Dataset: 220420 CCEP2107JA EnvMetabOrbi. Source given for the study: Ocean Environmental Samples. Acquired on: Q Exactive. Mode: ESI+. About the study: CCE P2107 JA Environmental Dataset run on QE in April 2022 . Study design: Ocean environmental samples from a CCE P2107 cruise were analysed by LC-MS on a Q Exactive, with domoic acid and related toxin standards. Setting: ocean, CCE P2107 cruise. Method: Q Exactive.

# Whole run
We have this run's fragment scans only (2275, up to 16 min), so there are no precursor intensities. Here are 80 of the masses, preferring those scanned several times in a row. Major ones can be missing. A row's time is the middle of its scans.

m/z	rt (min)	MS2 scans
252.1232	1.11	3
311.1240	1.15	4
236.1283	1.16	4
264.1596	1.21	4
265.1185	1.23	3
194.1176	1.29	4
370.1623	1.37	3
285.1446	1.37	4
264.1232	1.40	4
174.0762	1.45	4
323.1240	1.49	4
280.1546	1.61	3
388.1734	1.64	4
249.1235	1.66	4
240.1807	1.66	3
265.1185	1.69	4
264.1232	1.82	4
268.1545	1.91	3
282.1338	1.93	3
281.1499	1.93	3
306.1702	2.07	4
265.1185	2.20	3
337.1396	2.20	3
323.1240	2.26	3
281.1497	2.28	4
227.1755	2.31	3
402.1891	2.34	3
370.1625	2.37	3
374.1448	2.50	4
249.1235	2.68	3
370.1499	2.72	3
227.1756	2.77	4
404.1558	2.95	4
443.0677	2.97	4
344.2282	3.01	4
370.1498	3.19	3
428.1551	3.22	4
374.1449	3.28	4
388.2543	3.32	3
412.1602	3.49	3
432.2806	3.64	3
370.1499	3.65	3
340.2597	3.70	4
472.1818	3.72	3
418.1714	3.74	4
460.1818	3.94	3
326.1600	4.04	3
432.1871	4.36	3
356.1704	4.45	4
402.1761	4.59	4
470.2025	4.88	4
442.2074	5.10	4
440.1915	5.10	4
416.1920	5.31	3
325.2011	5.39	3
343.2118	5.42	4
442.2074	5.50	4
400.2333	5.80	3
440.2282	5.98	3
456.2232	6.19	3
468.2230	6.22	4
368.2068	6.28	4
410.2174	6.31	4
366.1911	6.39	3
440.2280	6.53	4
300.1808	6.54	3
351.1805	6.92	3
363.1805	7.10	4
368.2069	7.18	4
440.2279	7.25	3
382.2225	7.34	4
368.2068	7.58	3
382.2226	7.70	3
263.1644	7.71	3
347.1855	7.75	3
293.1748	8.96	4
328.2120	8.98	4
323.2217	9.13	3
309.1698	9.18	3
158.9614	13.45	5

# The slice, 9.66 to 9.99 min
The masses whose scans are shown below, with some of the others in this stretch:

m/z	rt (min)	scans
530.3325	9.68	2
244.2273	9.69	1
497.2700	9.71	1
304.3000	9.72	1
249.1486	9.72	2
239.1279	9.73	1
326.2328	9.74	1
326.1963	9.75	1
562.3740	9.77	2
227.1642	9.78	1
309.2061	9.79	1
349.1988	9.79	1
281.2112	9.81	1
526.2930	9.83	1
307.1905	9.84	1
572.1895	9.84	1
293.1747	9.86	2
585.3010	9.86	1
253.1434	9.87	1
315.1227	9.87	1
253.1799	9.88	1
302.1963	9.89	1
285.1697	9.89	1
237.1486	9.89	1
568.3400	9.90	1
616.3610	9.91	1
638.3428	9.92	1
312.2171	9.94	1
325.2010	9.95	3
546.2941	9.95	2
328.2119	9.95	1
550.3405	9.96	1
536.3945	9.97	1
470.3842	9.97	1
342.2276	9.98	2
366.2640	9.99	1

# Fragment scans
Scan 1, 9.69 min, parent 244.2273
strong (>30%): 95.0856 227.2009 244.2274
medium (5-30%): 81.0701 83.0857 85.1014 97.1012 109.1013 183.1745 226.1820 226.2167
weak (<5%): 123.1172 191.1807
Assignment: [M+H]+ of C14H29NO2; a weak lead is N-(3-hydroxypropyl)undecanamide, CCCCCCCCCCC(=O)NCCCO or something close to it. Estimated probability 0.52. Likely class: Organonitrogen compounds.
Annotated peaks: 244.2274: precursor; 227.2009: C14H27O2+ (loss of NH3); 226.2167: C14H28NO+ (loss of H2O); 183.1745: C12H23O+ (loss of C2H7NO); 123.1172: C9H15+; 109.1013: C8H13+; 97.1012: C7H13+; 95.0856: C7H11+; 85.1014: C6H13+; 83.0857: C6H11+; 81.0701: C6H9+

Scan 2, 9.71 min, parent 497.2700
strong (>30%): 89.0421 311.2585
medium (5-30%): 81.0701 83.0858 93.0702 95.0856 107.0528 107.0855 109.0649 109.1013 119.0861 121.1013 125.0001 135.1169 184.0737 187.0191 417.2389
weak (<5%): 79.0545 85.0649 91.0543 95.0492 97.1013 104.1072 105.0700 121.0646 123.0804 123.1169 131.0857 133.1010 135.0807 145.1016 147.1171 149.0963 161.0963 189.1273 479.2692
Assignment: Low-mass fragments fit 135.1169 C10H15+, 121.1013 C9H13+, 119.0861 C9H11+, 109.1013 C8H13+, 109.0649 C7H9O+, 107.0855 C8H11+, 95.0856 C7H11+, 93.0702 C7H9+, 83.0858 C6H11+, 81.0701 C6H9+. Candidate ion formulas, none certain: C28H42NaO4S+ 0.10.

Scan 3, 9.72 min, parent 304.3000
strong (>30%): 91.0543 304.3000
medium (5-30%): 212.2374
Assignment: Benzododecinium, CCCCCCCCCCCC[N+](C)(C)Cc1ccccc1 or a close isomer (C21H38N, [M]+). Estimated probability 0.97. Likely class: Benzene and substituted derivatives.
Annotated peaks: 304.3000: precursor; 212.2374: C14H30N+ (loss of C7H8); 91.0543: C7H7+

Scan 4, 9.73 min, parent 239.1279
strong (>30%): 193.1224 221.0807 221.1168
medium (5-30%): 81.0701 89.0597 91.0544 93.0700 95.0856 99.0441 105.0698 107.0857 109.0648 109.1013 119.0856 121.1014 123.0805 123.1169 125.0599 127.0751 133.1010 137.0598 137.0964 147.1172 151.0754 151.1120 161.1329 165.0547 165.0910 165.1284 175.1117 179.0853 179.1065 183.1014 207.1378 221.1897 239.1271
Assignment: Likely formula C13H18O4 ([M+H]+, ion C13H19O4+). Estimated probability 0.89.
Annotated peaks: 239.1271: precursor; 221.1168: C13H17O3+ (loss of H2O); 193.1224: C12H17O2+ (loss of CH2O2); 183.1014: C10H15O3+ (loss of C3H4O); 179.1065: C11H15O2+ (loss of C2H4O2); 175.1117: C12H15O+ (loss of CH2O2 + H2O); 165.1284: C11H17O+ (loss of C2H2O3); 165.0910: C10H13O2+ (loss of C3H6O2); 165.0547: C9H9O3+ (loss of C4H10O); 161.1329: C12H17+ (loss of CH2O4); 151.1120: C10H15O+ (loss of C3H4O3); 151.0754: C9H11O2+ (loss of C4H8O2); 147.1172: C11H15+ (loss of C2H4O4); 137.0964: C9H13O+; 137.0598: C8H9O2+; 133.1010: C10H13+; 127.0751: C7H11O2+; 125.0599: C7H9O2+; 123.1169: C9H15+; 123.0805: C8H11O+; 121.1014: C9H13+; 119.0856: C9H11+; 109.1013: C8H13+; 109.0648: C7H9O+; 107.0857: C8H11+; 105.0698: C8H9+; 99.0441: C5H7O2+; 95.0856: C7H11+; 93.0700: C7H9+; 91.0544: C7H7+; 89.0597: C4H9O2+; 81.0701: C6H9+

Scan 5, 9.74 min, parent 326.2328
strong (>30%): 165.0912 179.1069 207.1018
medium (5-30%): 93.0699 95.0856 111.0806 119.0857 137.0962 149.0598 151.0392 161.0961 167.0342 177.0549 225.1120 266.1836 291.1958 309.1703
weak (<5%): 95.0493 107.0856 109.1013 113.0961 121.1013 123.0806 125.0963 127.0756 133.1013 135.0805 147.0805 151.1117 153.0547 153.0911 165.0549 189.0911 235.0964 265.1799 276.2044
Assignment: Likely formula C18H28O4 ([M+NH4]+, ion C18H32NO4+). Estimated probability 0.79.
Annotated peaks: 291.1958: C18H27O3+ (loss of H2O + NH3); 225.1120: C12H17O4+; 179.1069: C11H15O2+; 177.0549: C10H9O3+; 167.0342: C8H7O4+; 165.0912: C10H13O2+; 161.0961: C11H13O+; 153.0547: C8H9O3+; 151.0392: C8H7O3+; 149.0598: C9H9O2+; 137.0962: C9H13O+; 133.1013: C10H13+; 127.0756: C7H11O2+; 125.0963: C8H13O+; 123.0806: C8H11O+; 119.0857: C9H11+; 111.0806: C7H11O+; 109.1013: C8H13+; 107.0856: C8H11+; 95.0856: C7H11+; 93.0699: C7H9+

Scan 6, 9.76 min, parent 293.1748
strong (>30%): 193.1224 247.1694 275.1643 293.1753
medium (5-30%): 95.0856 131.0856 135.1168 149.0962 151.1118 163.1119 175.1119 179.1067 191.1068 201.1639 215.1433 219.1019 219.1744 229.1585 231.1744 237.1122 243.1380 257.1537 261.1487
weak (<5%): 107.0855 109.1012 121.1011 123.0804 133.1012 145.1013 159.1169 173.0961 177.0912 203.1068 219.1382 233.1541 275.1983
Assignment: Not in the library, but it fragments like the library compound (CC(C(=O)O)=C1CCC2(C)CCC(=O)C(C)C2C1=O) offset by +28.0313 = +C2H4. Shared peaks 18, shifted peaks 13. So [M+H]+ of C17H24O4. The scaffold is a hypothesis.
Annotated peaks: 293.1753: precursor; 275.1643: C17H23O3+ (loss of H2O); 257.1537: C17H21O2+ (loss of 2 H2O); 247.1694: C16H23O2+ (loss of CH2O2); 233.1541: C15H21O2+ (loss of C2H4O2); 229.1585: C16H21O+ (loss of CH2O2 + H2O); 219.1744: C15H23O+ (loss of C2H2O3); 219.1382: C14H19O2+ (loss of C3H6O2); 201.1639: C15H21+ (loss of C2H4O4); 191.1068: C12H15O2+; 179.1067: C11H15O2+; 177.0912: C11H13O2+; 175.1119: C12H15O+; 173.0961: C12H13O+; 163.1119: C11H15O+; 159.1169: C12H15+; 151.1118: C10H15O+; 149.0962: C10H13O+; 145.1013: C11H13+; 135.1168: C10H15+; 133.1012: C10H13+; 131.0856: C10H11+; 123.0804: C8H11O+; 121.1011: C9H13+; 109.1012: C8H13+; 107.0855: C8H11+; 95.0856: C7H11+

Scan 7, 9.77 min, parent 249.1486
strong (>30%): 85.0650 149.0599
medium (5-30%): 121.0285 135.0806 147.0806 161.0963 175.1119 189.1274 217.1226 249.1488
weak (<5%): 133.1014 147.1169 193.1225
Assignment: Ion formula C15H21O3+; adduct and structure open. Estimated probability 1.00.
Annotated peaks: 249.1488: precursor; 217.1226: C14H17O2+ (loss of CH4O); 193.1225: C12H17O2+ (loss of C3H4O); 189.1274: C13H17O+ (loss of C2H4O2); 175.1119: C12H15O+ (loss of C3H6O2); 161.0963: C11H13O+ (loss of C4H8O2); 149.0599: C9H9O2+; 147.1169: C11H15+; 147.0806: C10H11O+; 135.0806: C9H11O+; 121.0285: C7H5O2+; 85.0650: C5H9O+

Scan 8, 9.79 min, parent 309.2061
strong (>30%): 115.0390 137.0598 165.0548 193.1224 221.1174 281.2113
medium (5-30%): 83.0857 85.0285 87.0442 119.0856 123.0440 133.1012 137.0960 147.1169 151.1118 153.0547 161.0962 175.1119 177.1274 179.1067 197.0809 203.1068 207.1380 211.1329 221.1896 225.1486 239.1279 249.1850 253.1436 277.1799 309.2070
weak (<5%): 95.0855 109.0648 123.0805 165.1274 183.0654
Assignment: Elutes with scan 5, and the two masses fit one molecule, C18H28O4, as [M+NH4]+ there and [M+H]+ here. So this ion is probably C18H29O4+.
Annotated peaks: 309.2070: precursor; 281.2113: C17H29O3+ (loss of CO); 277.1799: C17H25O3+ (loss of CH4O); 253.1436: C14H21O4+ (loss of C4H8); 249.1850: C16H25O2+ (loss of C2H4O2); 239.1279: C13H19O4+ (loss of C5H10); 225.1486: C13H21O3+ (loss of C5H8O); 221.1896: C15H25O+ (loss of C3H4O3); 221.1174: C13H17O3+ (loss of C5H12O); 211.1329: C12H19O3+ (loss of C6H10O); 207.1380: C13H19O2+; 197.0809: C10H13O4+; 193.1224: C12H17O2+; 183.0654: C9H11O4+; 179.1067: C11H15O2+; 177.1274: C12H17O+; 175.1119: C12H15O+; 165.1274: C11H17O+; 165.0548: C9H9O3+; 161.0962: C11H13O+; 153.0547: C8H9O3+; 151.1118: C10H15O+; 147.1169: C11H15+; 137.0960: C9H13O+; 137.0598: C8H9O2+; 133.1012: C10H13+; 123.0805: C8H11O+; 123.0440: C7H7O2+; 119.0856: C9H11+; 115.0390: C5H7O3+; 87.0442: C4H7O2+; 85.0285: C4H5O2+; 83.0857: C6H11+

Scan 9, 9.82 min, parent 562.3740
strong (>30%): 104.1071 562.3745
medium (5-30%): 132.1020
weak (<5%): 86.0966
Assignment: Best ion formula, uncertain: C32H52NO7+. Estimated probability 0.85. Likely class: Glycerolipids.
Annotated peaks: 562.3745: precursor; 132.1020: C6H14NO2+; 104.1071: C5H14NO+

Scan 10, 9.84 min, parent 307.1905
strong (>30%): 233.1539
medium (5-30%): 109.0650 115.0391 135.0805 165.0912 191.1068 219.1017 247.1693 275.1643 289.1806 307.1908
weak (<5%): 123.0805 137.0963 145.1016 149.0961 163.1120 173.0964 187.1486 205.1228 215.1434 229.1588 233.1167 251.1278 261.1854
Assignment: Ion formula C18H27O4+; adduct and structure open. Estimated probability 1.00.
Annotated peaks: 307.1908: precursor; 289.1806: C18H25O3+ (loss of H2O); 275.1643: C17H23O3+ (loss of CH4O); 247.1693: C16H23O2+ (loss of C2H4O2); 233.1539: C15H21O2+ (loss of C3H6O2); 233.1167: C14H17O3+ (loss of C4H10O); 219.1017: C13H15O3+ (loss of C5H12O); 205.1228: C13H17O2+; 191.1068: C12H15O2+; 165.0912: C10H13O2+; 137.0963: C9H13O+; 135.0805: C9H11O+; 115.0391: C5H7O3+; 109.0650: C7H9O+

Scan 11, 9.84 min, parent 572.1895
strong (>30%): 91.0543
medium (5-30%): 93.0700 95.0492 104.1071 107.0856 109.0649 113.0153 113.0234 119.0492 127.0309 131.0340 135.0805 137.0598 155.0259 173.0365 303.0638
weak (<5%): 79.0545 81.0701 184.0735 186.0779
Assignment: Low-mass fragments fit 137.0598 C8H9O2+, 135.0805 C9H11O+, 131.0340 C5H7O4+, 113.0234 C5H5O3+, 109.0649 C7H9O+, 107.0856 C8H11+, 104.1071 C5H14NO+, 95.0492 C6H7O+, 93.0700 C7H9+, 91.0543 C7H7+. Possible markers: 91.0543 (benzyl or tropylium). Candidate ion formulas, none certain: C25H35NO12P+ 0.30.

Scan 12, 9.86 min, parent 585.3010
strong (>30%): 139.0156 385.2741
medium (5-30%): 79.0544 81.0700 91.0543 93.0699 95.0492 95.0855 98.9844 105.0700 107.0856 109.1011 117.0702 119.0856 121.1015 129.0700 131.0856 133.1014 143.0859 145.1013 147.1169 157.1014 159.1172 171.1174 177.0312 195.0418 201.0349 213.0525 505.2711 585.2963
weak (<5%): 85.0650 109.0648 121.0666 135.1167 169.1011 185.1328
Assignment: Low-mass fragments fit 171.1174 C13H15+, 159.1172 C12H15+, 157.1014 C12H13+, 147.1169 C11H15+, 145.1013 C11H13+, 143.0859 C11H11+, 133.1014 C10H13+, 131.0856 C10H11+, 129.0700 C10H9+, 121.1015 C9H13+, 119.0856 C9H11+, 117.0702 C9H9+, 109.1011 C8H13+, 107.0856 C8H11+, 105.0700 C8H9+, 95.0855 C7H11+, 95.0492 C6H7O+, 93.0699 C7H9+, 91.0543 C7H7+, 81.0700 C6H9+, 79.0544 C6H7+. Possible markers: 91.0543 (benzyl or tropylium).

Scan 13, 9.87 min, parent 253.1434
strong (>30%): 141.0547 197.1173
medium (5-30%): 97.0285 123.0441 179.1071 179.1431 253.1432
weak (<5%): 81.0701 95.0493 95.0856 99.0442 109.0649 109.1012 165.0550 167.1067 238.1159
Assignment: Ion formula C14H21O4+; adduct and structure open. Estimated probability 0.99.
Annotated peaks: 253.1432: precursor; 197.1173: C11H17O3+ (loss of C3H4O); 179.1431: C12H19O+ (loss of C2H2O3); 179.1071: C11H15O2+ (loss of C3H6O2); 167.1067: C10H15O2+ (loss of C4H6O2); 165.0550: C9H9O3+ (loss of C5H12O); 141.0547: C7H9O3+; 123.0441: C7H7O2+; 109.1012: C8H13+; 97.0285: C5H5O2+; 95.0856: C7H11+

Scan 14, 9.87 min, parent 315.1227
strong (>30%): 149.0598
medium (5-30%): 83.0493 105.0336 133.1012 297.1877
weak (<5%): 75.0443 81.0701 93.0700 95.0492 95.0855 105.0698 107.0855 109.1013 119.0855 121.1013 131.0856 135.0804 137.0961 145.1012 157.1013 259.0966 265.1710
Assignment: Likely formula C18H18O5 ([M+H]+, ion C18H19O5+). Estimated probability 0.84.
Annotated peaks: 149.0598: C9H9O2+; 137.0961: C9H13O+; 133.1012: C10H13+; 119.0855: C9H11+; 105.0336: C7H5O+; 95.0855: C7H11+; 83.0493: C5H7O+; 81.0701: C6H9+
Chance of each structure for C18H18O5 [M+H]+: Diethylene glycol dibenzoate, O=C(OCCOCCOC(=O)c1ccccc1)c1ccccc1: 0.21; something else: 0.79

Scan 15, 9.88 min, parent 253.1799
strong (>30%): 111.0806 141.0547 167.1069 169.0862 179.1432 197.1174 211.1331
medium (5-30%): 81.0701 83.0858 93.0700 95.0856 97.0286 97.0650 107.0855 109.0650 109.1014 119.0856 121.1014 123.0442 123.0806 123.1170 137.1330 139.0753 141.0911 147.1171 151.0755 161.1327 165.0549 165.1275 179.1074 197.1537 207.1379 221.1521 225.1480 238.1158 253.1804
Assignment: Likely formula C15H24O3 ([M+H]+, ion C15H25O3+). Estimated probability 0.72.
Annotated peaks: 253.1804: precursor; 225.1480: C13H21O3+ (loss of C2H4); 211.1331: C12H19O3+ (loss of C3H6); 207.1379: C13H19O2+ (loss of C2H6O); 197.1537: C12H21O2+ (loss of C3H4O); 197.1174: C11H17O3+ (loss of C4H8); 179.1432: C12H19O+ (loss of C3H6O2); 179.1074: C11H15O2+ (loss of C4H10O); 169.0862: C9H13O3+ (loss of C6H12); 167.1069: C10H15O2+ (loss of C5H10O); 165.1275: C11H17O+ (loss of C4H8O2); 161.1327: C12H17+ (loss of C3H8O3); 151.0755: C9H11O2+; 147.1171: C11H15+; 141.0911: C8H13O2+; 141.0547: C7H9O3+; 139.0753: C8H11O2+; 137.1330: C10H17+; 123.1170: C9H15+; 123.0806: C8H11O+; 123.0442: C7H7O2+; 121.1014: C9H13+; 119.0856: C9H11+; 111.0806: C7H11O+; 109.1014: C8H13+; 109.0650: C7H9O+; 107.0855: C8H11+; 97.0650: C6H9O+; 97.0286: C5H5O2+; 95.0856: C7H11+; 93.0700: C7H9+; 83.0858: C6H11+; 81.0701: C6H9+

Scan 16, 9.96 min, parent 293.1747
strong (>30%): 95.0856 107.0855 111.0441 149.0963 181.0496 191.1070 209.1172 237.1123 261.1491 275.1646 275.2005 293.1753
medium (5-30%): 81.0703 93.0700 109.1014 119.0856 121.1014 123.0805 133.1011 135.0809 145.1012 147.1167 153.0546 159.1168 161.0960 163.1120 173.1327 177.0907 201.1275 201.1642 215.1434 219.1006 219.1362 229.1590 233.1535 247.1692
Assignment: Ion formula C17H25O4+; adduct and structure open. Estimated probability 1.00.
Annotated peaks: 293.1753: precursor; 275.1646: C17H23O3+ (loss of H2O); 261.1491: C16H21O3+ (loss of CH4O); 247.1692: C16H23O2+ (loss of CH2O2); 237.1123: C13H17O4+ (loss of C4H8); 233.1535: C15H21O2+ (loss of C2H4O2); 229.1590: C16H21O+ (loss of CH2O2 + H2O); 215.1434: C15H19O+ (loss of C2H6O3); 209.1172: C12H17O3+ (loss of C5H8O); 201.1642: C15H21+ (loss of C2H4O4); 201.1275: C14H17O+ (loss of C3H8O3); 191.1070: C12H15O2+; 181.0496: C9H9O4+; 177.0907: C11H13O2+; 173.1327: C13H17+; 163.1120: C11H15O+; 161.0960: C11H13O+; 159.1168: C12H15+; 153.0546: C8H9O3+; 149.0963: C10H13O+; 147.1167: C11H15+; 145.1012: C11H13+; 135.0809: C9H11O+; 133.1011: C10H13+; 123.0805: C8H11O+; 121.1014: C9H13+; 119.0856: C9H11+; 111.0441: C6H7O2+; 109.1014: C8H13+; 107.0855: C8H11+; 95.0856: C7H11+; 93.0700: C7H9+; 81.0703: C6H9+

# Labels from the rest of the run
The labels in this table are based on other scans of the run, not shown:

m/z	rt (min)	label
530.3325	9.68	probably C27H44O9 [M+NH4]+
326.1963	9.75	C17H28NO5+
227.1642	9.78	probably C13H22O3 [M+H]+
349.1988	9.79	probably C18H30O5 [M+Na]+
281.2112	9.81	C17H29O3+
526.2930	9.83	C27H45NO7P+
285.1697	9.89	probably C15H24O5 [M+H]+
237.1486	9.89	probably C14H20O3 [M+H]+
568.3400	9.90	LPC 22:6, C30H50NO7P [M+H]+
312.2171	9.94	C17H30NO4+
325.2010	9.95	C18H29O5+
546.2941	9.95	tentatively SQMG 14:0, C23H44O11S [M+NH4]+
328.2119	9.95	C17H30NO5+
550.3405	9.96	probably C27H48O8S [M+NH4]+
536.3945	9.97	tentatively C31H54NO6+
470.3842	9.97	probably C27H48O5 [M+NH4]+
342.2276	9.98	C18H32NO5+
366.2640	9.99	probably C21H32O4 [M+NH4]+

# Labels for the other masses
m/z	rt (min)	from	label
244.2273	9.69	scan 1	tentatively N-(3-hydroxypropyl)undecanamide or an isomer, C14H29NO2 [M+H]+
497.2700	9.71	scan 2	unassigned
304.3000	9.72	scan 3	Benzododecinium or an isomer, C21H38N [M]+, usually a lab contaminant
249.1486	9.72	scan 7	C15H21O3+
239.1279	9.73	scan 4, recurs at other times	probably C13H18O4 [M+H]+ (perhaps background, or a peak's tail)
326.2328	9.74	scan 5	probably C18H28O4 [M+NH4]+
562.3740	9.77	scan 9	tentatively C32H52NO7+
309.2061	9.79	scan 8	C18H29O4+
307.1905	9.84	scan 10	C18H27O4+
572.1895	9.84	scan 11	unassigned
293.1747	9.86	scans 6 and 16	probably C17H24O4 [M+H]+
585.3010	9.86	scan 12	unassigned
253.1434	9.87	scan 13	C14H21O4+
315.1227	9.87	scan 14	probably C18H18O5 [M+H]+
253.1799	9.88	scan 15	probably C15H24O3 [M+H]+
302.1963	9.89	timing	probably [M+NH4]+ of the molecule that gives 285.1697 (C15H24O5)
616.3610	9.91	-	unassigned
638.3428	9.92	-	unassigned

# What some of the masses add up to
- At 9.89 min, 2 masses probably come from one molecule, C15H24O5: 285.1697 [M+H]+ and 302.1963 [M+NH4]+.